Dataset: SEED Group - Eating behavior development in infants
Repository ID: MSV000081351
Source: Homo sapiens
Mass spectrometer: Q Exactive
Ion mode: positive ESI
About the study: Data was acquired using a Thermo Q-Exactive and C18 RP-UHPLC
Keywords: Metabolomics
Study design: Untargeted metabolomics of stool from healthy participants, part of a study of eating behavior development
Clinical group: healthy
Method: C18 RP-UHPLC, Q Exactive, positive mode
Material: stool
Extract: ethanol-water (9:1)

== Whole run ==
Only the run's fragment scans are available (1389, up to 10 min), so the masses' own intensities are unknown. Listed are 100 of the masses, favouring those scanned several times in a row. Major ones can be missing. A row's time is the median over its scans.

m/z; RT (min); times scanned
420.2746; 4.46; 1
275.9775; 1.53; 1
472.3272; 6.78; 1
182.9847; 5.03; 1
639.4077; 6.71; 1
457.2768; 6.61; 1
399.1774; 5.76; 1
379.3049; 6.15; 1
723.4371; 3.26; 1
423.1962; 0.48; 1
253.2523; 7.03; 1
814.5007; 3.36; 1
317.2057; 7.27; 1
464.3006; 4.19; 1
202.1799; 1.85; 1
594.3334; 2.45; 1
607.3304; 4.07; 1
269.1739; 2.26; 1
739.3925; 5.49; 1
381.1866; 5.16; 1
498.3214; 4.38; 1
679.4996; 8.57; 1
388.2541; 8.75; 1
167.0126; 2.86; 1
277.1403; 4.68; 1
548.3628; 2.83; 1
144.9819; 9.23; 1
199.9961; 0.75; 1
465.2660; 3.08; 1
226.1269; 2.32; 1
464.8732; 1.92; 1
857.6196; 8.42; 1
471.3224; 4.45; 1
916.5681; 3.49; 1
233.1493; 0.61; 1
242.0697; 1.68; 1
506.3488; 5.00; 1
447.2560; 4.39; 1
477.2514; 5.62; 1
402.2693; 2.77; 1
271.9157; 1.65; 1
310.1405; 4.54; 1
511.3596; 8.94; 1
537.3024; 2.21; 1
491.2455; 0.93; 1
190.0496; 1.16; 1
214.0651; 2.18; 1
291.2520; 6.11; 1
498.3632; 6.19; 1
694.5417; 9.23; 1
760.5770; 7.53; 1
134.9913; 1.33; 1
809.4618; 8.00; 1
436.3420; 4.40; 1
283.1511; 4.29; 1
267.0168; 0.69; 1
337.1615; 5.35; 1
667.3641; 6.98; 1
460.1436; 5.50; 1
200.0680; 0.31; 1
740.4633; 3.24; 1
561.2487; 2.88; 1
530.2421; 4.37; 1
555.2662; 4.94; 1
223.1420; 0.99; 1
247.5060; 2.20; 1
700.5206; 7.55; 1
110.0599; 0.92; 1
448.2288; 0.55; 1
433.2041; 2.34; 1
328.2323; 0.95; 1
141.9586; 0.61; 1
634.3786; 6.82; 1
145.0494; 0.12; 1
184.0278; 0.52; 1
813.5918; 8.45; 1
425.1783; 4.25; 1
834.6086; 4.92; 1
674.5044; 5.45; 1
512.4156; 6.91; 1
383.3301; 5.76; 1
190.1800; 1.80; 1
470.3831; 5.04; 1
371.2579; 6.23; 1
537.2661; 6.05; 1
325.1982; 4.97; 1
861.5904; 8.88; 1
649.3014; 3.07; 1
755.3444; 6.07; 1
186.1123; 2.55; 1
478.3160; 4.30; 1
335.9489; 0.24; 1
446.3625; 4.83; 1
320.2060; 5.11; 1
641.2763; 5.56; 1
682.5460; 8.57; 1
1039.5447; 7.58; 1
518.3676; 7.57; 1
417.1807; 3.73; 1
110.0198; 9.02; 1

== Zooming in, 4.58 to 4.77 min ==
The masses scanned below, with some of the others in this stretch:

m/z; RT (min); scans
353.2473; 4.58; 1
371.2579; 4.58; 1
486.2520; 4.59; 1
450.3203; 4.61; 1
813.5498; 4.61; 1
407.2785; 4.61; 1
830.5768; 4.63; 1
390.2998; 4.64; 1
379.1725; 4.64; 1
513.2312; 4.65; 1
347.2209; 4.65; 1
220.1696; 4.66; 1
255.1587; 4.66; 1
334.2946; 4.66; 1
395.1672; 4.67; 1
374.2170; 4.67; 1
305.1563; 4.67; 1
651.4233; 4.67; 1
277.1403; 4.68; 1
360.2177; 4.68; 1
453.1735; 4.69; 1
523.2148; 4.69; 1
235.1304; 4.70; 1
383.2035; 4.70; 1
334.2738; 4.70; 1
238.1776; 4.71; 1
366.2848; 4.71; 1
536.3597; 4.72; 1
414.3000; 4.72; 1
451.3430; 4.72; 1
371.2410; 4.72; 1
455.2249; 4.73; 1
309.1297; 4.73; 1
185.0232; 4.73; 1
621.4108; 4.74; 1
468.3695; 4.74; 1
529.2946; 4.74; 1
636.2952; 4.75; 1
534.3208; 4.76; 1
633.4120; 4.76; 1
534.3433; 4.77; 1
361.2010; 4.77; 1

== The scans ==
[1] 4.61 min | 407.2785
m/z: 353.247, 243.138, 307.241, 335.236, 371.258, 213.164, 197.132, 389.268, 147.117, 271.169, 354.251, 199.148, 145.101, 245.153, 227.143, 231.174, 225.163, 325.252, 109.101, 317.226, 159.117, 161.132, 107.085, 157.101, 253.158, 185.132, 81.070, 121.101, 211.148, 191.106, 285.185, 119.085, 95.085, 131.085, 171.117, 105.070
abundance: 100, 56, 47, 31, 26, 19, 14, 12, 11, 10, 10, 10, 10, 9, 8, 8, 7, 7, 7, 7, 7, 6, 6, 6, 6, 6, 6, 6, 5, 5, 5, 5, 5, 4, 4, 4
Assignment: 3-alpha-7-beta-12-keto, C24H38O5, [M+H]+, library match (level 2). SMILES C1C(O)C2C(CC(=O)C3(C)C(C(C)CCC(=O)O)CCC23)C2(C)CCC(O)CC12.
Peak formulas, by exact mass: 81.070 = C6H9+; 95.085 = C7H11+; 105.070 = C8H9+; 107.085 = C8H11+; 109.101 = C8H13+; 119.085 = C9H11+; 121.101 = C9H13+; 131.085 = C10H11+; 145.101 = C11H13+; 147.117 = C11H15+; 157.101 = C12H13+; 159.117 = C12H15+; 161.132 = C12H17+; 171.117 = C13H15+; 185.132 = C14H17+; 191.106 = C12H15O2+; 197.132 = C15H17+; 199.148 = C15H19+; 211.148 = C16H19+; 213.164 = C16H21+; 231.174 = C16H23O+; 245.153 = C16H21O2+; 307.241 = C23H31+; 317.226 = C24H29+; 325.252 = C23H33O+; 335.236 = C24H31O+; 353.247 = C24H33O2+; 371.258 = C24H35O3+; 389.268 = C24H37O4+

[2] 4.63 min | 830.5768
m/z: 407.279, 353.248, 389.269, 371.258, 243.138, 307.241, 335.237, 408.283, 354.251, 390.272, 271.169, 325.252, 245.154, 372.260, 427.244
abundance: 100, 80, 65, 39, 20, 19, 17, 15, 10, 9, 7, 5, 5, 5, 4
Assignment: Elutes with scan 1, and the two masses fit one molecule, C24H38O5, as [M+H]+ there and [2M+NH4]+ here. Without that clue: [2M+NH4]+ of C24H38O5; a weak lead is CC(CCC(=O)O)C1CCC2C3C(=O)C(O)C4CC(O)CCC4(C)C3CCC12C or something close to it. This ion alone may not settle the call. (p = 0.67).
Peak formulas, by exact mass: 243.138 = C16H19O2+; 245.154 = C16H21O2+; 271.169 = C18H23O2+; 307.241 = C23H31+; 325.252 = C23H33O+; 335.237 = C24H31O+; 353.248 = C24H33O2+; 371.258 = C24H35O3+; 389.269 = C24H37O4+; 407.279 = C24H39O5+

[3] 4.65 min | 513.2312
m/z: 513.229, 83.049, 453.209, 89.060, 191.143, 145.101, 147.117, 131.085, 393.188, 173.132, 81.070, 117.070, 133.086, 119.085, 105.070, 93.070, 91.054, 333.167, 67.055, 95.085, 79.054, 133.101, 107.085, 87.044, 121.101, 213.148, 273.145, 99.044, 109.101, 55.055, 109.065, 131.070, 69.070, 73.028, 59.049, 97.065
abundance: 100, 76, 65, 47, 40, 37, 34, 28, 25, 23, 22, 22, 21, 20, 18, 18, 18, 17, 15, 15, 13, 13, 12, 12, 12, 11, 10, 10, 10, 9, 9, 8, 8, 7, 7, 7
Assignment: Likely formula C23H38O11 ([M+Na]+, ion C23H38NaO11+). This ion alone may not settle the call. (p = 0.70).
Peak formulas, by exact mass: 55.055 = C4H7+; 59.049 = C3H7O+; 67.055 = C5H7+; 69.070 = C5H9+; 73.028 = C3H5O2+; 79.054 = C6H7+; 81.070 = C6H9+; 83.049 = C5H7O+; 87.044 = C4H7O2+; 89.060 = C4H9O2+; 91.054 = C7H7+; 93.070 = C7H9+; 95.085 = C7H11+; 97.065 = C6H9O+; 99.044 = C5H7O2+; 105.070 = C8H9+; 107.085 = C8H11+; 109.065 = C7H9O+; 109.101 = C8H13+; 117.070 = C9H9+; 119.085 = C9H11+; 121.101 = C9H13+; 131.070 = C6H11O3+; 131.085 = C10H11+; 145.101 = C11H13+; 147.117 = C11H15+; 173.132 = C13H17+; 191.143 = C13H19O+; 213.148 = C12H21O3+; 333.167 = C17H26NaO5+; 393.188 = C19H30NaO7+; 453.209 = C21H34NaO9+; 513.229 = precursor

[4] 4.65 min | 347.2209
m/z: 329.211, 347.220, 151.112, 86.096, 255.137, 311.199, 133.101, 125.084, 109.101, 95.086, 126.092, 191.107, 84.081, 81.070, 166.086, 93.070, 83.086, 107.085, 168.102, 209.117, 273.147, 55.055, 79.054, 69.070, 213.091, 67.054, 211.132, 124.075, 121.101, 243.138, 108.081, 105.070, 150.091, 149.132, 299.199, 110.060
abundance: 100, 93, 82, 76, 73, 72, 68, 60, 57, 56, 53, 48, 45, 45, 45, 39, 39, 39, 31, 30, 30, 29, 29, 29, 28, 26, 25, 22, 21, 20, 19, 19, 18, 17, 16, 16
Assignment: Losses from the precursor: H2O to 329.211, 2 H2O to 311.199. Fragments with one fitting formula: 151.112 C10H15O+, 149.132 C11H17+, 126.092 C7H12NO+, 124.075 C7H10NO+, 121.101 C9H13+, 110.060 C6H8NO+, 109.101 C8H13+, 108.081 C7H10N+, 107.085 C8H11+, 105.070 C8H9+, 95.086 C7H11+, 93.070 C7H9+, 86.096 C5H12N+, 84.081 C5H10N+, 83.086 C6H11+, 81.070 C6H9+, 79.054 C6H7+, 69.070 C5H9+, 67.054 C5H7+, 55.055 C4H7+. No formula scored well. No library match.

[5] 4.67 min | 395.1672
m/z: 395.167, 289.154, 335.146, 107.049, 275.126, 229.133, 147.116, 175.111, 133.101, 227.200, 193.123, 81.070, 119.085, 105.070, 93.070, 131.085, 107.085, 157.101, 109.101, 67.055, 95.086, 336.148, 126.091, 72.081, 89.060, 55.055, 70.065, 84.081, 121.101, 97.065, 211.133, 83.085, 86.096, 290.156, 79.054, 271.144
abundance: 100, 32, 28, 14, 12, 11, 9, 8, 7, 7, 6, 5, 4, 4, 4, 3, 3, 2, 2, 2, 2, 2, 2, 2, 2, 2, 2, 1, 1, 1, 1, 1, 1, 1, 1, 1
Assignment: Likely formula C18H28O8 ([M+Na]+, ion C18H28NaO8+). A better scan would help confirm this. (p = 0.90).
Peak formulas, by exact mass: 55.055 = C4H7+; 67.055 = C5H7+; 79.054 = C6H7+; 81.070 = C6H9+; 83.085 = C6H11+; 89.060 = C4H9O2+; 93.070 = C7H9+; 95.086 = C7H11+; 97.065 = C6H9O+; 105.070 = C8H9+; 107.049 = C7H7O+; 107.085 = C8H11+; 109.101 = C8H13+; 119.085 = C9H11+; 121.101 = C9H13+; 131.085 = C10H11+; 147.116 = C11H15+; 157.101 = C12H13+; 175.111 = C12H15O+; 193.123 = C12H17O2+; 211.133 = C12H19O3+; 227.200 = C14H27O2+; 275.126 = C14H20NaO4+; 335.146 = C16H24NaO6+; 395.167 = precursor

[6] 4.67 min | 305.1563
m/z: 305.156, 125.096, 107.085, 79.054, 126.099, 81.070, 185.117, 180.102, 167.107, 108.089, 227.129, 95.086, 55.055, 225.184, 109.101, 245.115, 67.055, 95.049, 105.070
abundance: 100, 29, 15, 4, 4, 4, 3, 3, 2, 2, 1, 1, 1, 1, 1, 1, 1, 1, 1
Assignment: [M+Na]+ of C12H26O7, probably Hexaethylene glycol, OCCOCCOCCOCCOCCOCCO. This ion alone may not settle the call. (p = 0.84).
Peak formulas, by exact mass: 55.055 = C4H7+; 67.055 = C5H7+; 79.054 = C6H7+; 81.070 = C6H9+; 95.049 = C6H7O+; 95.086 = C7H11+; 105.070 = C8H9+; 107.085 = C8H11+; 109.101 = C8H13+; 125.096 = C8H13O+; 167.107 = C10H15O2+; 185.117 = C10H17O3+; 227.129 = C12H19O4+; 305.156 = precursor

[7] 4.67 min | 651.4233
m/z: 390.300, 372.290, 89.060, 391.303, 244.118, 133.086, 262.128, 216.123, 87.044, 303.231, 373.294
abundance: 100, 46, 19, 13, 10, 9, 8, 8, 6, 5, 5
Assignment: Fragments with one fitting formula: 89.060 C4H9O2+, 87.044 C4H7O2+. No formula scored well. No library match.

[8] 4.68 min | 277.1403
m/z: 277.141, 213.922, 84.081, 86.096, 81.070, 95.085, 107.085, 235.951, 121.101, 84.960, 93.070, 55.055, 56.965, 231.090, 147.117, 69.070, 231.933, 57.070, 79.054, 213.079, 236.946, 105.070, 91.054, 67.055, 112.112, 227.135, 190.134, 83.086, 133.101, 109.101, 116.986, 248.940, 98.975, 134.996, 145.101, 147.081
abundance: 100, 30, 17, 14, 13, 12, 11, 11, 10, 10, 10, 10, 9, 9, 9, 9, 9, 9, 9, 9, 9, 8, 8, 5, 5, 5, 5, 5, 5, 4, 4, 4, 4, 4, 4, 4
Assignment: Fragments with one fitting formula: 147.117 C11H15+, 121.101 C9H13+, 112.112 C7H14N+, 109.101 C8H13+, 107.085 C8H11+, 105.070 C8H9+, 95.085 C7H11+, 93.070 C7H9+, 91.054 C7H7+, 86.096 C5H12N+, 84.081 C5H10N+, 83.086 C6H11+, 81.070 C6H9+, 79.054 C6H7+, 69.070 C5H9+, 67.055 C5H7+, 57.070 C4H9+, 55.055 C4H7+. No formula scored well. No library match.

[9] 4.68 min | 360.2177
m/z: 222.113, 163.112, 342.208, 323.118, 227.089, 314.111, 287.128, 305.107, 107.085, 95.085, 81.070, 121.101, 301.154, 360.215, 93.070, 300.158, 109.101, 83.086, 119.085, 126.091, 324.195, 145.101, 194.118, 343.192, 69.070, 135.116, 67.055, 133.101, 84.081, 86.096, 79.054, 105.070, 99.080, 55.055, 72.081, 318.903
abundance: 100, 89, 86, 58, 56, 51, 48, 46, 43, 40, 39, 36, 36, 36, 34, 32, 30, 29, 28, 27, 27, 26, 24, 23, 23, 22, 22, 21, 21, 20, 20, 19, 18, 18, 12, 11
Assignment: Losses from the precursor: NH3 to 343.192, H2O to 342.208. Tentative formulas, best first: C21H30NO4+ 0.64. Under C21H30NO4+: assigned ions: 342.208 C21H28NO3+, 324.195 C21H26NO2+, 300.158 C18H22NO3+, 287.128 C17H19O4+, 222.113 C12H16NO3+, 194.118 C11H16NO2+, 163.112 C11H15O+, 145.101 C11H13+, 135.116 C10H15+, 126.091 C7H12NO+, 121.101 C9H13+, 119.085 C9H11+, 109.101 C8H13+, 107.085 C8H11+, 105.070 C8H9+, 99.080 C6H11O+, 95.085 C7H11+, 93.070 C7H9+, 86.096 C5H12N+, 84.081 C5H10N+, 83.086 C6H11+, 81.070 C6H9+, 79.054 C6H7+, 72.081 C4H10N+, 69.070 C5H9+, 67.055 C5H7+, 55.055 C4H7+. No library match.

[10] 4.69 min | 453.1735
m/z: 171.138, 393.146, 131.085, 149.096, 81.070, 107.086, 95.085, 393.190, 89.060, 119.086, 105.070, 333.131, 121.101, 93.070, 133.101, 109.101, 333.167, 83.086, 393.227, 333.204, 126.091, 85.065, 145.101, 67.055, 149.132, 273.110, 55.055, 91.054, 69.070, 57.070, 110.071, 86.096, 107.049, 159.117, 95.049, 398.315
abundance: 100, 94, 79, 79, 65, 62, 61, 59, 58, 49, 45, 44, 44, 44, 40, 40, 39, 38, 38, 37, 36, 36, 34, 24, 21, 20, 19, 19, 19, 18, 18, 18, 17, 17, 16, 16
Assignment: Losses from the precursor: C6H12O6 to 273.110. Fragments with one fitting formula: 171.138 C10H19O2+, 159.117 C12H15+, 149.132 C11H17+, 149.096 C10H13O+, 145.101 C11H13+, 131.085 C10H11+, 126.091 C7H12NO+, 121.101 C9H13+, 119.086 C9H11+, 110.071 C5H8N3+, 109.101 C8H13+, 107.086 C8H11+, 107.049 C7H7O+, 105.070 C8H9+, 95.085 C7H11+, 95.049 C6H7O+, 93.070 C7H9+, 91.054 C7H7+, 89.060 C4H9O2+, 86.096 C5H12N+, 85.065 C5H9O+, 83.086 C6H11+, 81.070 C6H9+, 69.070 C5H9+, 67.055 C5H7+, 57.070 C4H9+, 55.055 C4H7+. No formula scored well. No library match.

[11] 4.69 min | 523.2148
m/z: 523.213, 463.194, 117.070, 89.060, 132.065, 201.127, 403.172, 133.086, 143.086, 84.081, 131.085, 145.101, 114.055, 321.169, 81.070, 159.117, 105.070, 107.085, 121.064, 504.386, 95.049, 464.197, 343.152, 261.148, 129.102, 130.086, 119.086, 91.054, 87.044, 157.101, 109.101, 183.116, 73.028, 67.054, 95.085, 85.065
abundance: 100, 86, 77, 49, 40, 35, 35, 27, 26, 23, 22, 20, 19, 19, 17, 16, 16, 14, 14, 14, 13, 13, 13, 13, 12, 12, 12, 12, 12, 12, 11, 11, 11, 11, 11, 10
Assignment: Losses from the precursor: C2H4O2 to 463.194, C6H12O6 to 343.152. Fragments with one fitting formula: 159.117 C12H15+, 157.101 C12H13+, 145.101 C11H13+, 143.086 C11H11+, 132.065 C5H10NO3+, 131.085 C10H11+, 130.086 C6H12NO2+, 119.086 C9H11+, 117.070 C9H9+, 114.055 C5H8NO2+, 109.101 C8H13+, 107.085 C8H11+, 105.070 C8H9+, 95.085 C7H11+, 95.049 C6H7O+, 91.054 C7H7+, 89.060 C4H9O2+, 87.044 C4H7O2+, 85.065 C5H9O+, 84.081 C5H10N+, 81.070 C6H9+, 73.028 C3H5O2+, 67.054 C5H7+. No formula scored well. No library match.

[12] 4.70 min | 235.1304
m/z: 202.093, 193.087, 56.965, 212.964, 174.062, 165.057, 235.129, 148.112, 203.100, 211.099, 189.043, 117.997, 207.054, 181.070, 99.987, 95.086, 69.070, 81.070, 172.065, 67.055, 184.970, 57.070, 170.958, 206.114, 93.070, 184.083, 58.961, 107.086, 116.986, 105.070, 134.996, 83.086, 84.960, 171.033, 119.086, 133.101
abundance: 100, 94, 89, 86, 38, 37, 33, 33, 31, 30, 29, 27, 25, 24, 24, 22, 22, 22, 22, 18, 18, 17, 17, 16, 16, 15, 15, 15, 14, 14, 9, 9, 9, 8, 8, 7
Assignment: Best ion formula, uncertain: C12H20NaO3+. A better scan would help confirm this. Much of the strong signal is not assigned to this ion.

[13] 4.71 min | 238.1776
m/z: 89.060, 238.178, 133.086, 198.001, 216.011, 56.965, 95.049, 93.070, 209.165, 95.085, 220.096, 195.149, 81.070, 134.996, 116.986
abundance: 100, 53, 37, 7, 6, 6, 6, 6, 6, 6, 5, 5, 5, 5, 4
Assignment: Likely formula C12H25NO2 ([M+Na]+, ion C12H25NNaO2+). This ion alone may not settle the call. (p = 0.83).
Peak formulas, by exact mass: 81.070 = C6H9+; 93.070 = C7H9+; 95.049 = C6H7O+; 95.085 = C7H11+; 238.178 = precursor

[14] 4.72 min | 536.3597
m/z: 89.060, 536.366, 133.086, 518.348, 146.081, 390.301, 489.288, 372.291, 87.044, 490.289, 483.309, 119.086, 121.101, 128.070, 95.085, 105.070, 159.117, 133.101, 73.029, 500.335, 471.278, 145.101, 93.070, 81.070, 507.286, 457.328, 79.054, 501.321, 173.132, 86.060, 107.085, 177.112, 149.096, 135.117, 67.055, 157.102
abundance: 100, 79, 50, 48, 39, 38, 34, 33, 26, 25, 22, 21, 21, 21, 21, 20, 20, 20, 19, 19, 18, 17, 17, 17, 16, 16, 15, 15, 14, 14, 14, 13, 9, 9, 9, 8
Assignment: Losses from the precursor: C6H10O4 to 390.301. Fragments with one fitting formula: 173.132 C13H17+, 159.117 C12H15+, 149.096 C10H13O+, 146.081 C6H12NO3+, 145.101 C11H13+, 135.117 C10H15+, 128.070 C6H10NO2+, 121.101 C9H13+, 119.086 C9H11+, 107.085 C8H11+, 105.070 C8H9+, 95.085 C7H11+, 93.070 C7H9+, 89.060 C4H9O2+, 87.044 C4H7O2+, 86.060 C4H8NO+, 81.070 C6H9+, 79.054 C6H7+, 73.029 C3H5O2+, 67.055 C5H7+. No formula scored well. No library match.

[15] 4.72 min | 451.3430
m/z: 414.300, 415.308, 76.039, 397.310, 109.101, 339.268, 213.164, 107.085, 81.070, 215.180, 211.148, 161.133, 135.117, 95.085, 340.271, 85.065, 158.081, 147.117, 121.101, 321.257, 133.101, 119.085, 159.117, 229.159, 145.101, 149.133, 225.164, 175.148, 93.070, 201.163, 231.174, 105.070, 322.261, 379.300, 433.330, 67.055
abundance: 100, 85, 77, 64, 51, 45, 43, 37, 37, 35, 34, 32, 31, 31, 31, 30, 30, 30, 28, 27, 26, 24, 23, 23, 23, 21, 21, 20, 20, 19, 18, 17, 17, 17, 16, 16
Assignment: Best ion formula, uncertain: C27H47O5+. A better scan would help confirm this. (p = 0.79).
Peak formulas, by exact mass: 67.055 = C5H7+; 81.070 = C6H9+; 85.065 = C5H9O+; 93.070 = C7H9+; 95.085 = C7H11+; 105.070 = C8H9+; 107.085 = C8H11+; 109.101 = C8H13+; 119.085 = C9H11+; 121.101 = C9H13+; 135.117 = C10H15+; 145.101 = C11H13+; 147.117 = C11H15+; 149.133 = C11H17+; 159.117 = C12H15+; 161.133 = C12H17+; 175.148 = C13H19+; 201.163 = C15H21+; 211.148 = C16H19+; 213.164 = C16H21+; 215.180 = C16H23+; 225.164 = C17H21+; 229.159 = C16H21O+; 231.174 = C16H23O+; 321.257 = C24H33+; 339.268 = C24H35O+; 379.300 = C27H39O+; 397.310 = C27H41O2+; 433.330 = C27H45O4+

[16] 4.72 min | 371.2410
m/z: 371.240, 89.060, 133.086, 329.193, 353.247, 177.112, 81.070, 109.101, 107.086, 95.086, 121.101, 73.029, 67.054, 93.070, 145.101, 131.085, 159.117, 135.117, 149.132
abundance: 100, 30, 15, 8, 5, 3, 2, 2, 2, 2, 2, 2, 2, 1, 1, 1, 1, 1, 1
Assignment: Losses from the precursor: C3H6 to 329.193. Fragments with one fitting formula: 121.101 C9H13+, 109.101 C8H13+, 107.086 C8H11+, 95.086 C7H11+, 89.060 C4H9O2+, 81.070 C6H9+, 73.029 C3H5O2+, 67.054 C5H7+. Tentative formulas, best first: C20H35O6+ 0.18. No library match.

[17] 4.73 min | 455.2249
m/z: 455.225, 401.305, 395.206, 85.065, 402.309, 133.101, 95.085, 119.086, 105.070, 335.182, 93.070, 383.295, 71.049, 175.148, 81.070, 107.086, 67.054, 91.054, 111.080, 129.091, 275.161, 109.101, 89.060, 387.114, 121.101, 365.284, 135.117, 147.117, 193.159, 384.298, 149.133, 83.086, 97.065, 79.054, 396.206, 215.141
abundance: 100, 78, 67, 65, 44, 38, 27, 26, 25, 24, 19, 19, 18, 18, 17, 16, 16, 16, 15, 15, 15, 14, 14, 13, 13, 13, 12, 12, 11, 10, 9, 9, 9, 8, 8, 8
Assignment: Likely formula C21H36O9 ([M+Na]+, ion C21H36NaO9+). (p = 0.77).
Peak formulas, by exact mass: 67.054 = C5H7+; 71.049 = C4H7O+; 79.054 = C6H7+; 81.070 = C6H9+; 83.086 = C6H11+; 85.065 = C5H9O+; 89.060 = C4H9O2+; 91.054 = C7H7+; 93.070 = C7H9+; 95.085 = C7H11+; 97.065 = C6H9O+; 105.070 = C8H9+; 107.086 = C8H11+; 109.101 = C8H13+; 111.080 = C7H11O+; 119.086 = C9H11+; 121.101 = C9H13+; 129.091 = C7H13O2+; 135.117 = C10H15+; 147.117 = C11H15+; 149.133 = C11H17+; 175.148 = C13H19+; 193.159 = C13H21O+; 215.141 = C13H20NaO+; 275.161 = C15H24NaO3+; 335.182 = C17H28NaO5+; 395.206 = C21H31O7+; 455.225 = precursor

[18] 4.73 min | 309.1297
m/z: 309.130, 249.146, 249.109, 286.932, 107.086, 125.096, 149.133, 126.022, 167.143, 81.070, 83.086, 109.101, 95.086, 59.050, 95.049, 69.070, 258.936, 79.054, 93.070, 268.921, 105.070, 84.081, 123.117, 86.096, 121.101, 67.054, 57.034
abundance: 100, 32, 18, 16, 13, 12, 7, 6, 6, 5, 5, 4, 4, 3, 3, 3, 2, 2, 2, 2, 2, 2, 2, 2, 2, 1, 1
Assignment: Best ion formula, uncertain: C14H22NaO6+. A better scan would help confirm this. (p = 0.70).
Peak formulas, by exact mass: 57.034 = C3H5O+; 59.050 = C3H7O+; 67.054 = C5H7+; 69.070 = C5H9+; 79.054 = C6H7+; 81.070 = C6H9+; 83.086 = C6H11+; 93.070 = C7H9+; 95.049 = C6H7O+; 95.086 = C7H11+; 105.070 = C8H9+; 107.086 = C8H11+; 109.101 = C8H13+; 121.101 = C9H13+; 123.117 = C9H15+; 125.096 = C8H13O+; 149.133 = C11H17+; 167.143 = C11H19O+; 249.109 = C12H18NaO4+; 309.130 = precursor

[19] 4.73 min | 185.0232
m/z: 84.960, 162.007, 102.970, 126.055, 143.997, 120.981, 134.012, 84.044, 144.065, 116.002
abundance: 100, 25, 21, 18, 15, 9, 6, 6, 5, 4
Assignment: Probably not a sample metabolite as such: calcium adduct ion, CaC5H9N2O3+. (p = 0.68)

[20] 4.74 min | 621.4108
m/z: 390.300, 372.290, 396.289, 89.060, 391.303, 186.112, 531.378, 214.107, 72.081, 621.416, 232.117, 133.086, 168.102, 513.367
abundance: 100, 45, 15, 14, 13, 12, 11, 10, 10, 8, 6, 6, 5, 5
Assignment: Fragments with one fitting formula: 89.060 C4H9O2+, 72.081 C4H10N+. No formula scored well. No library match.

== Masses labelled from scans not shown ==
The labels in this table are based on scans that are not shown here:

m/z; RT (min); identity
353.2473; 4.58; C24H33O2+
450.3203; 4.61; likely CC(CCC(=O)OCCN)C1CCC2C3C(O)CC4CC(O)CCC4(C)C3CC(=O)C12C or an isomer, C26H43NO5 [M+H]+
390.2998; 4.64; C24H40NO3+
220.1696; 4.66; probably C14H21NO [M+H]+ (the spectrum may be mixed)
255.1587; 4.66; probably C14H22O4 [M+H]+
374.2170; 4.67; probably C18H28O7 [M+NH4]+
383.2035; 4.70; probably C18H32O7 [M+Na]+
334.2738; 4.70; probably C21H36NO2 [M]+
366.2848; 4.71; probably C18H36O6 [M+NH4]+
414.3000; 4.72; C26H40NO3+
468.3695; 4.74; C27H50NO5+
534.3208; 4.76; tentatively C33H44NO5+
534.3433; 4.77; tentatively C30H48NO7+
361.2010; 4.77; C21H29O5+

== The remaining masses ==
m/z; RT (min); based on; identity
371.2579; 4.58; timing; probably [M+H-2H2O]+ of the molecule that gives 407.2785 (putatively 3-alpha-7-beta-12-keto)
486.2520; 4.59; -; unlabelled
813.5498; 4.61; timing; probably [2M+H]+ of the molecule that gives 407.2785 (putatively 3-alpha-7-beta-12-keto)
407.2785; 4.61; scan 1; putatively 3-alpha-7-beta-12-keto, C24H38O5 [M+H]+
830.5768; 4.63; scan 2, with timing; tentatively CC(CCC(=O)O)C1CCC2C3C(=O)C(O)C4CC(O)CCC4(C)C3CCC12C or an isomer, C24H38O5 [2M+NH4]+, though it may just be [2M+NH4]+ of the molecule that gives 407.2785 (putatively 3-alpha-7-beta-12-keto)
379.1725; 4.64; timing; probably [M+Na]+ of the molecule that gives 374.2170 (C18H28O7)
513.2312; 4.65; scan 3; probably C23H38O11 [M+Na]+
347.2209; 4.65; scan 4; unlabelled
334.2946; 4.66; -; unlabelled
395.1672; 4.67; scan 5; probably C18H28O8 [M+Na]+
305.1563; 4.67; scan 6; likely Hexaethylene glycol, C12H26O7 [M+Na]+, usually a lab contaminant
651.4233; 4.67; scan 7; unlabelled
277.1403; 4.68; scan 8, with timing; probably [M+Na]+ of the molecule that gives 255.1587 (C14H22O4)
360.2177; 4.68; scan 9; unlabelled
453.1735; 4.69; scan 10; unlabelled
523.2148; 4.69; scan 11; unlabelled
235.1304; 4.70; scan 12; tentatively C12H20NaO3+ (the spectrum may be mixed)
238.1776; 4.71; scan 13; probably C12H25NO2 [M+Na]+
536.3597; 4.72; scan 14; unlabelled
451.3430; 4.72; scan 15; tentatively C27H47O5+
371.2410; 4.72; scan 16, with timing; probably [M+Na]+ of the molecule that gives 366.2848 (C18H36O6)
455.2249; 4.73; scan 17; probably C21H36O9 [M+Na]+
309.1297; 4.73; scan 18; tentatively C14H22NaO6+
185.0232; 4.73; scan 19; probably a calcium adduct ion
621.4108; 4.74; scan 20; unlabelled
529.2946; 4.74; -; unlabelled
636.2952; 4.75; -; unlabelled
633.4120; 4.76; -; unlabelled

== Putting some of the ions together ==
- At 4.61 min, 3 masses probably come from one molecule, putatively 3-alpha-7-beta-12-keto (C24H38O5): 407.2785 [M+H]+, 371.2579 [M+H-2H2O]+ and 813.5498 [2M+H]+.
- At 4.66 min, 2 masses probably come from one molecule, C14H22O4: 255.1587 [M+H]+ and 277.1403 [M+Na]+.
- At 4.67 min, 2 masses probably come from one molecule, C18H28O7: 374.2170 [M+NH4]+ and 379.1725 [M+Na]+.
- At 4.71 min, 2 masses probably come from one molecule, C18H36O6: 366.2848 [M+NH4]+ and 371.2410 [M+Na]+.